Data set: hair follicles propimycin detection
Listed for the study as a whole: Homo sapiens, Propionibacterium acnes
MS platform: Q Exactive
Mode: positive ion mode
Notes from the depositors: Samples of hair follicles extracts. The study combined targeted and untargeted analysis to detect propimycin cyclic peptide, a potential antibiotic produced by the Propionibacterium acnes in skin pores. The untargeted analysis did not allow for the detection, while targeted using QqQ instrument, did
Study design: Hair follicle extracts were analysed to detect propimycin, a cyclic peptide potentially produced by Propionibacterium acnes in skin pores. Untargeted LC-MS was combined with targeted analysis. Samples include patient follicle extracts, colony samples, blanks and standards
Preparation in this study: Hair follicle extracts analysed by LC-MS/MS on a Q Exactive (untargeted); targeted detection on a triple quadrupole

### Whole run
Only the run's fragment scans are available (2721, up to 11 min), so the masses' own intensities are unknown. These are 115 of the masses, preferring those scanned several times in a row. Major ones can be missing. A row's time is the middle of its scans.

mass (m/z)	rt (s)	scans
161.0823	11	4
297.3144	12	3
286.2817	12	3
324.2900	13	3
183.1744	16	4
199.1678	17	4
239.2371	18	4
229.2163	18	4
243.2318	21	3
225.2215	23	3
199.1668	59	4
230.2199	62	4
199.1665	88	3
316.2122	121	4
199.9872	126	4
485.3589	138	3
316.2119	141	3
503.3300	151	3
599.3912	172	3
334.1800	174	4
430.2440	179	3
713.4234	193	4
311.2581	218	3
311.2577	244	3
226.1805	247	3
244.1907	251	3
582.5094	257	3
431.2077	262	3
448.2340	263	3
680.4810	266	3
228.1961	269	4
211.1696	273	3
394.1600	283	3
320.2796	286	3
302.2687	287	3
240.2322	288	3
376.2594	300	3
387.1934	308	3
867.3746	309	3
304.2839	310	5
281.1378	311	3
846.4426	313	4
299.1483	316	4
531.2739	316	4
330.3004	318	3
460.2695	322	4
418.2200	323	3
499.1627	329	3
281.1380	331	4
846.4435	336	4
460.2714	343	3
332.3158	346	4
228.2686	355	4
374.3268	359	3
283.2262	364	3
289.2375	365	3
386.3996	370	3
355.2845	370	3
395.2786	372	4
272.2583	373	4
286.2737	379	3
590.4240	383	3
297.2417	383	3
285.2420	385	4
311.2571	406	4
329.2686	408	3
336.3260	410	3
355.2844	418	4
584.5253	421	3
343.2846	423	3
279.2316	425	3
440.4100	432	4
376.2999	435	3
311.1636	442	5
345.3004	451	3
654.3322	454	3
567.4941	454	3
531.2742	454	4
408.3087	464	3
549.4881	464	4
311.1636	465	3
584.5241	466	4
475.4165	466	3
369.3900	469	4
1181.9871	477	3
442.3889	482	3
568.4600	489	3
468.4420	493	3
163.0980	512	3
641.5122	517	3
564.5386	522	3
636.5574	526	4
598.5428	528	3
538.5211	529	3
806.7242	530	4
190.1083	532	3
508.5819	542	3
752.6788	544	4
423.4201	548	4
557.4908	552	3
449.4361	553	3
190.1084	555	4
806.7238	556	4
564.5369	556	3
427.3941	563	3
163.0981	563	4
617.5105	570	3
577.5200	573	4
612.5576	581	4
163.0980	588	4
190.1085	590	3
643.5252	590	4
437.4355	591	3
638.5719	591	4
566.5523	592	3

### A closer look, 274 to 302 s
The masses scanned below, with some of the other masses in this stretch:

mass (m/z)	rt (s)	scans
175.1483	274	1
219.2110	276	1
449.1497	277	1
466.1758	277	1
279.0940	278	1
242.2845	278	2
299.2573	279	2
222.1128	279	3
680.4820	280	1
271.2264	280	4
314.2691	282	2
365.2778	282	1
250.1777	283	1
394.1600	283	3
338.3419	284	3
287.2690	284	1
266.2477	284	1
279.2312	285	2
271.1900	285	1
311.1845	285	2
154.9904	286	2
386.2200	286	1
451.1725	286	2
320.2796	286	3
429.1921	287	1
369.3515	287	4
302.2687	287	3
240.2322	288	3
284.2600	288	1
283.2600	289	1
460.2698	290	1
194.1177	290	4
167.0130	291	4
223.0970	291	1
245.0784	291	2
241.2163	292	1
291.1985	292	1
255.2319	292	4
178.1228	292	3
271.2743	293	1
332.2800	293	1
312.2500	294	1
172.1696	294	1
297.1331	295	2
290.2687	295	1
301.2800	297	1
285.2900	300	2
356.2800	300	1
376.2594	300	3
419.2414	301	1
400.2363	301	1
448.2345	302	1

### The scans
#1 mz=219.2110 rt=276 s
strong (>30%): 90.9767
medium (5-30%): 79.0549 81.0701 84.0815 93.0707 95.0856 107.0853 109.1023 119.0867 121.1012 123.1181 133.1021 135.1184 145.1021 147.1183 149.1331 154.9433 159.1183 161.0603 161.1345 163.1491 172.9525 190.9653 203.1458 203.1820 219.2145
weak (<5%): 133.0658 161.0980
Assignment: Low-mass fragments fit 163.1491 C12H19+, 133.1021 C10H13+, 107.0853 C8H11+, 95.0856 C7H11+, 93.0707 C7H9+, 81.0701 C6H9+, 79.0549 C6H7+.

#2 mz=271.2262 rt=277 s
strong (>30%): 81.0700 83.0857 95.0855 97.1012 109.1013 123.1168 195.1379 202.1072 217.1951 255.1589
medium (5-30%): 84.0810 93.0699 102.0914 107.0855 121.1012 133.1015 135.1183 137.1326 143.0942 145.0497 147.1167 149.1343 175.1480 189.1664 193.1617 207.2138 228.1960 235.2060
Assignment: Losses from the precursor: 2 H2O to 235.2060, 3 H2O to 217.1951. Low-mass fragments fit 137.1326 C10H17+, 109.1013 C8H13+, 97.1012 C7H13+, 95.0855 C7H11+, 83.0857 C6H11+, 81.0700 C6H9+.

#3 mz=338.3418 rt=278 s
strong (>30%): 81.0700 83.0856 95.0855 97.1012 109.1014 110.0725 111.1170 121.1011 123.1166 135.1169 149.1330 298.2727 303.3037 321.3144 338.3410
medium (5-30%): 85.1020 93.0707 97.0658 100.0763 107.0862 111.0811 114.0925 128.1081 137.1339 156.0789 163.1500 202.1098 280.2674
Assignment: Ion C22H44NO+, likely [M+H]+ of C22H43NO; structure open. Estimated probability 0.94.
Fragment ions:
  338.3410: precursor
  321.3144: C22H41O+ loss of NH3
  303.3037: C22H39+ loss of H2O + NH3
  111.1170: C8H15+
  111.0811: C7H11O+
  109.1014: C8H13+
  107.0862: C8H11+
  100.0763: C5H10NO+
  97.1012: C7H13+
  97.0658: C6H9O+
  95.0855: C7H11+
  93.0707: C7H9+
  85.1020: C6H13+
  83.0856: C6H11+
  81.0700: C6H9+

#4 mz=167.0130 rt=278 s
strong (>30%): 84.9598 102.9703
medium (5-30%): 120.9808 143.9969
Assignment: Reads as inorganic or metal-containing ion. Estimated probability 0.80.

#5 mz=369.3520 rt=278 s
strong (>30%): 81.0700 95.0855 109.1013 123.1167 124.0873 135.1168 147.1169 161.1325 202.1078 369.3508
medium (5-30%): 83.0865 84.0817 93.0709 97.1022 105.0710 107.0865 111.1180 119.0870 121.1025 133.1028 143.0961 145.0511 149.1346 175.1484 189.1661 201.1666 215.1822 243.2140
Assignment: Low-mass fragments fit 161.1325 C12H17+, 147.1169 C11H15+, 109.1013 C8H13+, 95.0855 C7H11+, 81.0700 C6H9+.

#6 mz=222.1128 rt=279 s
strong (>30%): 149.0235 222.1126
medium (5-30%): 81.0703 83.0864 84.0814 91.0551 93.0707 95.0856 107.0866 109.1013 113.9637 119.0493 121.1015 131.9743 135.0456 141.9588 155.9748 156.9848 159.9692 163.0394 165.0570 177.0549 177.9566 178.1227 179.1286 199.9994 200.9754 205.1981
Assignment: The ion is C12H16NO3+. A better scan would help confirm this. Estimated probability 0.98.
Possible structures for C12H16NO3 [M]+ (probability):
  0.09 C[N+](C)(C)CC(=O)c1ccc(C(=O)O)cc1 (in silico)
  0.03 [2-(1,3-benzodioxol-5-yl)-2-oxoethyl]-trimethylazanium, C[N+](C)(C)CC(=O)c1ccc2c(c1)OCO2
  0.88 other
Fragment ions:
  222.1126: precursor
  178.1227: C11H16NO+ loss of CO2
  177.0549: C10H9O3+ loss of C2H7N
  163.0394: C9H7O3+ loss of C3H9N
  149.0235: C8H5O3+ loss of C4H11N
  119.0493: C8H7O+ loss of C4H9NO2
  109.1013: C8H13+ loss of C4H3NO3
  95.0856: C7H11+ loss of C5H5NO3
  93.0707: C7H9+ loss of C5H7NO3
  91.0551: C7H7+ loss of C5H9NO3
  84.0814: C5H10N+ loss of C7H6O3
  83.0864: C6H11+ loss of C6H5NO3
  81.0703: C6H9+ loss of C6H7NO3

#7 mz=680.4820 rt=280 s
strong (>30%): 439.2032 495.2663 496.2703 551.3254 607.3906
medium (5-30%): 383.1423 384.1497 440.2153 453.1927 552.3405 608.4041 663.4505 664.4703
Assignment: Likely Tris(2,4-di-tert-butylphenyl)phosphate, CC(C)(C)c1ccc(OP(=O)(Oc2ccc(C(C)(C)C)cc2C(C)(C)C)Oc2ccc(C(C)(C)C)cc2C(C)(C)C)c(C(C)(C)C)c1 or a close isomer (C42H63O4P, [M+NH4]+). Estimated probability 0.83.
Possible structures for C42H63O4P [M+NH4]+ (probability):
  0.39 Tris(2,4-di-tert-butylphenyl)phosphate, CC(C)(C)c1ccc(OP(=O)(Oc2ccc(C(C)(C)C)cc2C(C)(C)C)Oc2ccc(C(C)(C)C)cc2C(C)(C)C)c(C(C)(C)C)c1
  0.61 other
Fragment ions:
  663.4505: C42H64O4P+ loss of NH3
  607.3906: C38H56O4P+ loss of C4H11N
  495.2663: C30H40O4P+ loss of C12H27N
  439.2032: C26H32O4P+
  383.1423: C22H24O4P+

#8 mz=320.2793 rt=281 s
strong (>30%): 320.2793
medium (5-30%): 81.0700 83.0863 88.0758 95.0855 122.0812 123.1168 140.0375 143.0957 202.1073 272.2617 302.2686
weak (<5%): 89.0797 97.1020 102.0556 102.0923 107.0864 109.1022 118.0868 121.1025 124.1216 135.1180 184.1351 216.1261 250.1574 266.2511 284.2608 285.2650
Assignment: Ion C17H38NO4+, likely [M+H]+ of C17H37NO4; structure open. Estimated probability 0.71.
Fragment ions:
  320.2793: precursor
  302.2686: C17H36NO3+ loss of H2O
  122.0812: C4H12NO3+ loss of C13H26O
  118.0868: C5H12NO2+
  109.1022: C8H13+
  107.0864: C8H11+
  102.0923: C5H12NO+
  102.0556: C4H8NO2+
  97.1020: C7H13+
  95.0855: C7H11+
  88.0758: C4H10NO+
  83.0863: C6H11+
  81.0700: C6H9+

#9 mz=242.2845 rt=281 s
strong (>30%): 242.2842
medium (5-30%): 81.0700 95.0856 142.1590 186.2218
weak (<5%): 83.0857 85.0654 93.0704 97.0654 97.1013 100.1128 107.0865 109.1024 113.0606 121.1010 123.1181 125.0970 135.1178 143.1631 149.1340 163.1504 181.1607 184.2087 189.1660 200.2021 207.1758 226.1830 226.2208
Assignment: [M]+ of C16H36N; best candidate, uncertain: Tetrabutylammonium, CCCC[N+](CCCC)(CCCC)CCCC.

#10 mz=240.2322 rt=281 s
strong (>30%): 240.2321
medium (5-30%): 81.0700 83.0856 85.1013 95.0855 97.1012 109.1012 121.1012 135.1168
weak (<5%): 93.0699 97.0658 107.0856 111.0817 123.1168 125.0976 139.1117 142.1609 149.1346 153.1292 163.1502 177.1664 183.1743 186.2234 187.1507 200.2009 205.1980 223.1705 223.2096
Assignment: Ion formula probably C15H30NO+. Estimated probability 0.77.
Fragment ions:
  240.2321: precursor
  200.2009: C12H26NO+ loss of C3H4
  183.1743: C12H23O+ loss of C3H7N
  139.1117: C9H15O+ loss of C6H15N
  109.1012: C8H13+ loss of C7H17NO
  107.0856: C8H11+
  97.1012: C7H13+ loss of C8H17NO
  97.0658: C6H9O+ loss of C9H21N
  95.0855: C7H11+ loss of C8H19NO
  93.0699: C7H9+
  85.1013: C6H13+ loss of C9H17NO
  83.0856: C6H11+ loss of C9H19NO
  81.0700: C6H9+ loss of C9H21NO

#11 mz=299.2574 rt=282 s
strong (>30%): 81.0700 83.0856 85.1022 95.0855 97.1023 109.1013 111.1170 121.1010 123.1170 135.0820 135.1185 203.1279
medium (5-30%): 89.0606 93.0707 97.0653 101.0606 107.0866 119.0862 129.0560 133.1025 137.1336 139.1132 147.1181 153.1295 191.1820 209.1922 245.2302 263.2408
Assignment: Ion formula probably C18H35O3+. Estimated probability 0.78.
Fragment ions:
  119.0862: C9H11+
  111.1170: C8H15+ loss of C10H20O3
  109.1013: C8H13+ loss of C10H22O3
  101.0606: C5H9O2+ loss of C13H26O
  97.0653: C6H9O+
  95.0855: C7H11+
  93.0707: C7H9+
  85.1022: C6H13+
  83.0856: C6H11+
  81.0700: C6H9+

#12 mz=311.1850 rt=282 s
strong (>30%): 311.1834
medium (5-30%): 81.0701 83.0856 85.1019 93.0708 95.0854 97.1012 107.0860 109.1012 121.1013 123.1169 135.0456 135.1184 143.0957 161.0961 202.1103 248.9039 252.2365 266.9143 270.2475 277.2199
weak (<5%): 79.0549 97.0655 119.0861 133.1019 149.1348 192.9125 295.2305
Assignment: Low-mass fragments fit 133.1019 C10H13+, 119.0861 C9H11+, 109.1012 C8H13+, 107.0860 C8H11+, 97.1012 C7H13+, 97.0655 C6H9O+, 95.0854 C7H11+, 93.0708 C7H9+, 85.1019 C6H13+, 83.0856 C6H11+, 81.0701 C6H9+, 79.0549 C6H7+.

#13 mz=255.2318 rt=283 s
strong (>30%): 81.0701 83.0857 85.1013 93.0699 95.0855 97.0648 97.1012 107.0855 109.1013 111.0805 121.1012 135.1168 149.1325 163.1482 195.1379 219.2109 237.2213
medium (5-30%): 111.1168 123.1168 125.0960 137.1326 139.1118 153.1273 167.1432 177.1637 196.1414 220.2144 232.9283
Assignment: The ion is C16H31O2+. Estimated probability 1.00.
Fragment ions:
  237.2213: C16H29O+ loss of H2O
  219.2109: C16H27+ loss of 2 H2O
  177.1637: C13H21+
  167.1432: C11H19O+ loss of C5H12O
  153.1273: C10H17O+ loss of C6H14O
  139.1118: C9H15O+ loss of C7H16O
  137.1326: C10H17+ loss of C6H14O2
  125.0960: C8H13O+ loss of C8H18O
  111.1168: C8H15+ loss of C8H16O2
  111.0805: C7H11O+ loss of C9H20O
  109.1013: C8H13+ loss of C8H18O2
  107.0855: C8H11+
  97.1012: C7H13+ loss of C9H18O2
  97.0648: C6H9O+ loss of C10H22O
  95.0855: C7H11+ loss of C9H20O2
  93.0699: C7H9+
  85.1013: C6H13+ loss of C10H18O2
  83.0857: C6H11+ loss of C10H20O2
  81.0701: C6H9+ loss of C10H22O2

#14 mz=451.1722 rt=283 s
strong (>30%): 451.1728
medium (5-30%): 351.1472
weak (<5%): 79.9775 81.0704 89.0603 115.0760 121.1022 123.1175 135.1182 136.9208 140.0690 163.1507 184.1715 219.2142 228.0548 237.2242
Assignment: Ion formula probably C24H28NaO7+. Another ion of the same compound would help confirm this.

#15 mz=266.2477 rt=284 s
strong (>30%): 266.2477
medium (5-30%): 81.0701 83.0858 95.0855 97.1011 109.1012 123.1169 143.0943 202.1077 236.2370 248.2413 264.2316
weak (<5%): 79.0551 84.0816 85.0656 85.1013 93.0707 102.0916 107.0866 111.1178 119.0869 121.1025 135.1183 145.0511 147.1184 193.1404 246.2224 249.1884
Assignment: Ion formula probably C17H32NO+. Estimated probability 0.89.
Fragment ions:
  266.2477: precursor
  236.2370: C16H30N+ loss of CH2O
  111.1178: C8H15+ loss of C9H17NO
  109.1012: C8H13+ loss of C9H19NO
  102.0916: C5H12NO+ loss of C12H20
  97.1011: C7H13+ loss of C10H19NO
  95.0855: C7H11+ loss of C10H21NO
  93.0707: C7H9+ loss of C10H23NO
  85.1013: C6H13+ loss of C11H19NO
  85.0656: C5H9O+ loss of C12H23N
  84.0816: C5H10N+ loss of C12H22O
  83.0858: C6H11+ loss of C11H21NO
  81.0701: C6H9+ loss of C11H23NO
  79.0551: C6H7+ loss of C11H25NO

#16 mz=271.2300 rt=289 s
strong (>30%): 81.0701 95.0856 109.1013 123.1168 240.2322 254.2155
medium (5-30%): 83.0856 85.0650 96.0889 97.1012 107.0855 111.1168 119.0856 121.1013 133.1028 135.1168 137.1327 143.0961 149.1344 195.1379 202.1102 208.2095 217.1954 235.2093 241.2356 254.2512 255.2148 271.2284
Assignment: No confident match or formula.

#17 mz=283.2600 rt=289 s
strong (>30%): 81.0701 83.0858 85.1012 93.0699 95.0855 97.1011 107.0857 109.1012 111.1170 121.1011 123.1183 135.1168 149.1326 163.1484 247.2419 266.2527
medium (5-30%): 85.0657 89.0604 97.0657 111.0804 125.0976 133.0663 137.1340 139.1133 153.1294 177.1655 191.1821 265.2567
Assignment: Low-mass fragments fit 83.0858 C6H11+, 81.0701 C6H9+.

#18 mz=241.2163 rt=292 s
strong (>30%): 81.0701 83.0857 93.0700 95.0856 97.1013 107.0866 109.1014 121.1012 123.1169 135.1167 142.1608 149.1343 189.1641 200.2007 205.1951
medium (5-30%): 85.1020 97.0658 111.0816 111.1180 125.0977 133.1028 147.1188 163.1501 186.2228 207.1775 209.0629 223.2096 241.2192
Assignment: Ion C15H29O2+, likely [M+H]+ of C15H28O2; structure open. Estimated probability 0.85.
Fragment ions:
  241.2192: precursor
  205.1951: C15H25+ loss of 2 H2O
  189.1641: C14H21+
  109.1014: C8H13+ loss of C7H16O2
  97.1013: C7H13+ loss of C8H16O2
  97.0658: C6H9O+ loss of C9H20O
  95.0856: C7H11+ loss of C8H18O2
  93.0700: C7H9+
  85.1020: C6H13+ loss of C9H16O2
  83.0857: C6H11+ loss of C9H18O2
  81.0701: C6H9+ loss of C9H20O2

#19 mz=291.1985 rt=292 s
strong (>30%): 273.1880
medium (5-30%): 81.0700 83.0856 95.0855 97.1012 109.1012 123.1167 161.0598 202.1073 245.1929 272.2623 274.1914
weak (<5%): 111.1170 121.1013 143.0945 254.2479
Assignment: Losses from the precursor: H2O to 273.1880. Tentative formulas, best first: C15H31O3S+, score 0.58. Top candidate: [M+H]+ of C15H30O3S. Assuming C15H31O3S+: peaks explained: 273.1880 C15H29O2S+, 245.1929 C14H29OS+, 111.1170 C8H15+, 109.1012 C8H13+, 97.1012 C7H13+, 95.0855 C7H11+, 83.0856 C6H11+, 81.0700 C6H9+.

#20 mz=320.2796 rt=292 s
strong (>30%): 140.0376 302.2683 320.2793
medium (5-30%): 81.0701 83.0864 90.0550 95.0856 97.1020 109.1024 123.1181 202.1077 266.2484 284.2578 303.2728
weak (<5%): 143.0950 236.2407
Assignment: Ion C17H38NO4+, likely [M+H]+ of C17H37NO4; structure open. Estimated probability 0.76.
Possible structures for C17H37NO4 [M+H]+ (probability):
  0.12 CCCCCCCCCCCCC(O)C(O)C(N)(CO)CO (in silico)
  0.88 other
Fragment ions:
  320.2793: precursor
  302.2683: C17H36NO3+ loss of H2O
  284.2578: C17H34NO2+ loss of 2 H2O
  266.2484: C17H32NO+ loss of 3 H2O
  97.1020: C7H13+
  95.0856: C7H11+
  90.0550: C3H8NO2+
  83.0864: C6H11+
  81.0701: C6H9+

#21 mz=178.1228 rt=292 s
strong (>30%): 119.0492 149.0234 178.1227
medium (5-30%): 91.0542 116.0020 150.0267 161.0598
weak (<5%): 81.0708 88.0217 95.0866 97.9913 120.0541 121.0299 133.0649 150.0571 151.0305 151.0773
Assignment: The ion is C11H16NO+. Possibly formed in the source.

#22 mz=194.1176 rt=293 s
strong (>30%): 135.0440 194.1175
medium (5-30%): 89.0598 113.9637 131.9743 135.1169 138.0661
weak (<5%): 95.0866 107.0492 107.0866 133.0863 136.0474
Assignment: The ion is C11H16NO2+. A better scan would help confirm this. Estimated probability 0.97.
Fragment ions:
  194.1175: precursor
  135.0440: C8H7O2+ loss of C3H9N
  107.0866: C8H11+ loss of C3H5NO2
  107.0492: C7H7O+ loss of C4H9NO
  95.0866: C7H11+ loss of C4H5NO2

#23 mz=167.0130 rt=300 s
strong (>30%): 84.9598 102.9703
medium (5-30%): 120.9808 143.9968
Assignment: Reads as inorganic or metal-containing ion. Estimated probability 0.80.

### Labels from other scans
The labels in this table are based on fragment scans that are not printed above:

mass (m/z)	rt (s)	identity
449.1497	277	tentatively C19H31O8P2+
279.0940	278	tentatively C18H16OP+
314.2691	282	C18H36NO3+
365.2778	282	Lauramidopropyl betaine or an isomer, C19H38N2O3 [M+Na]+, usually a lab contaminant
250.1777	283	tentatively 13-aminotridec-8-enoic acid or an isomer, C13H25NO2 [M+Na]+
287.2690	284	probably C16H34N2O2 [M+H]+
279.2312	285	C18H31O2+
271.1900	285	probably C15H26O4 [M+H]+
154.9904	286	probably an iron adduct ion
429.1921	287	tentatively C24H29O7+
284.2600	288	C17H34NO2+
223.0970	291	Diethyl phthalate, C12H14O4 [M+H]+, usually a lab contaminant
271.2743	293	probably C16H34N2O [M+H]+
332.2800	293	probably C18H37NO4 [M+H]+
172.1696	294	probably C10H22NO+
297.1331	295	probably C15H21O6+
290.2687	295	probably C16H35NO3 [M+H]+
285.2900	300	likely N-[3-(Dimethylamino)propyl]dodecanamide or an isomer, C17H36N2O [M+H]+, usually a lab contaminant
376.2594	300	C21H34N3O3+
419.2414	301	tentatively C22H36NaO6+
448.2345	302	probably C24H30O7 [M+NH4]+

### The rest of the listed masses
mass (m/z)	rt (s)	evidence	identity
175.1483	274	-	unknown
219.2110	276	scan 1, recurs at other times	unknown (perhaps background, or a peak's tail)
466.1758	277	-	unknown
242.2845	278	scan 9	tentatively Tetrabutylammonium, C16H36N [M]+, usually a lab contaminant
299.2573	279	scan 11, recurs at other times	tentatively C18H35O3+ (perhaps background, or a peak's tail)
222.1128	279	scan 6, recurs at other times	probably C12H16NO3+ (perhaps background, or a peak's tail)
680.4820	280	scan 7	likely Tris(2,4-di-tert-butylphenyl)phosphate or an isomer, C42H63O4P [M+NH4]+, usually a lab contaminant
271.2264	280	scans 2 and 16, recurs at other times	unknown (perhaps background, or a peak's tail)
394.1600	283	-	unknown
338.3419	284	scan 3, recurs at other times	probably C22H43NO [M+H]+ (perhaps background, or a peak's tail)
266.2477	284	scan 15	tentatively C17H32NO+
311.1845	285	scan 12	unknown
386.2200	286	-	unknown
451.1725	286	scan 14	tentatively C24H28NaO7+
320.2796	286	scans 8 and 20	probably C17H37NO4 [M+H]+
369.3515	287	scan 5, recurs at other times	unknown (perhaps background, or a peak's tail)
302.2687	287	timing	probably [M+H-H2O]+ of the molecule that gives 320.2796 (C17H37NO4)
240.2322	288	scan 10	tentatively C15H30NO+
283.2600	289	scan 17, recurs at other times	unknown (perhaps background, or a peak's tail)
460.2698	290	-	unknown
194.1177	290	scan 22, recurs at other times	probably C11H16NO2+ (perhaps background, or a peak's tail)
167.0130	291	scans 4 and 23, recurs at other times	probably an inorganic or metal-containing ion (perhaps background, or a peak's tail)
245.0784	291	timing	probably [M+Na]+ of the molecule that gives 223.0970 (Diethyl phthalate), usually a lab contaminant
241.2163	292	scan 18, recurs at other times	probably C15H28O2 [M+H]+ (perhaps background, or a peak's tail)
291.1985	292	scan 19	unknown
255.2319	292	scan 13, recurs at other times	C16H31O2+ (perhaps background, or a peak's tail)
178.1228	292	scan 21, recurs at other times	probably C11H16NO+ (perhaps background, or a peak's tail)
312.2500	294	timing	probably [M+Na]+ of the molecule that gives 290.2687 (C16H35NO3)
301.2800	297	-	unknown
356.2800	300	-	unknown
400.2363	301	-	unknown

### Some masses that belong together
- At 286 s, 2 masses probably come from one molecule, C17H37NO4: 320.2796 [M+H]+ and 302.2687 [M+H-H2O]+.
- At 291 s, 2 masses probably come from one molecule, Diethyl phthalate (C12H14O4), usually a lab contaminant: 223.0970 [M+H]+ and 245.0784 [M+Na]+.
- At 295 s, 2 masses probably come from one molecule, C16H35NO3: 290.2687 [M+H]+ and 312.2500 [M+Na]+.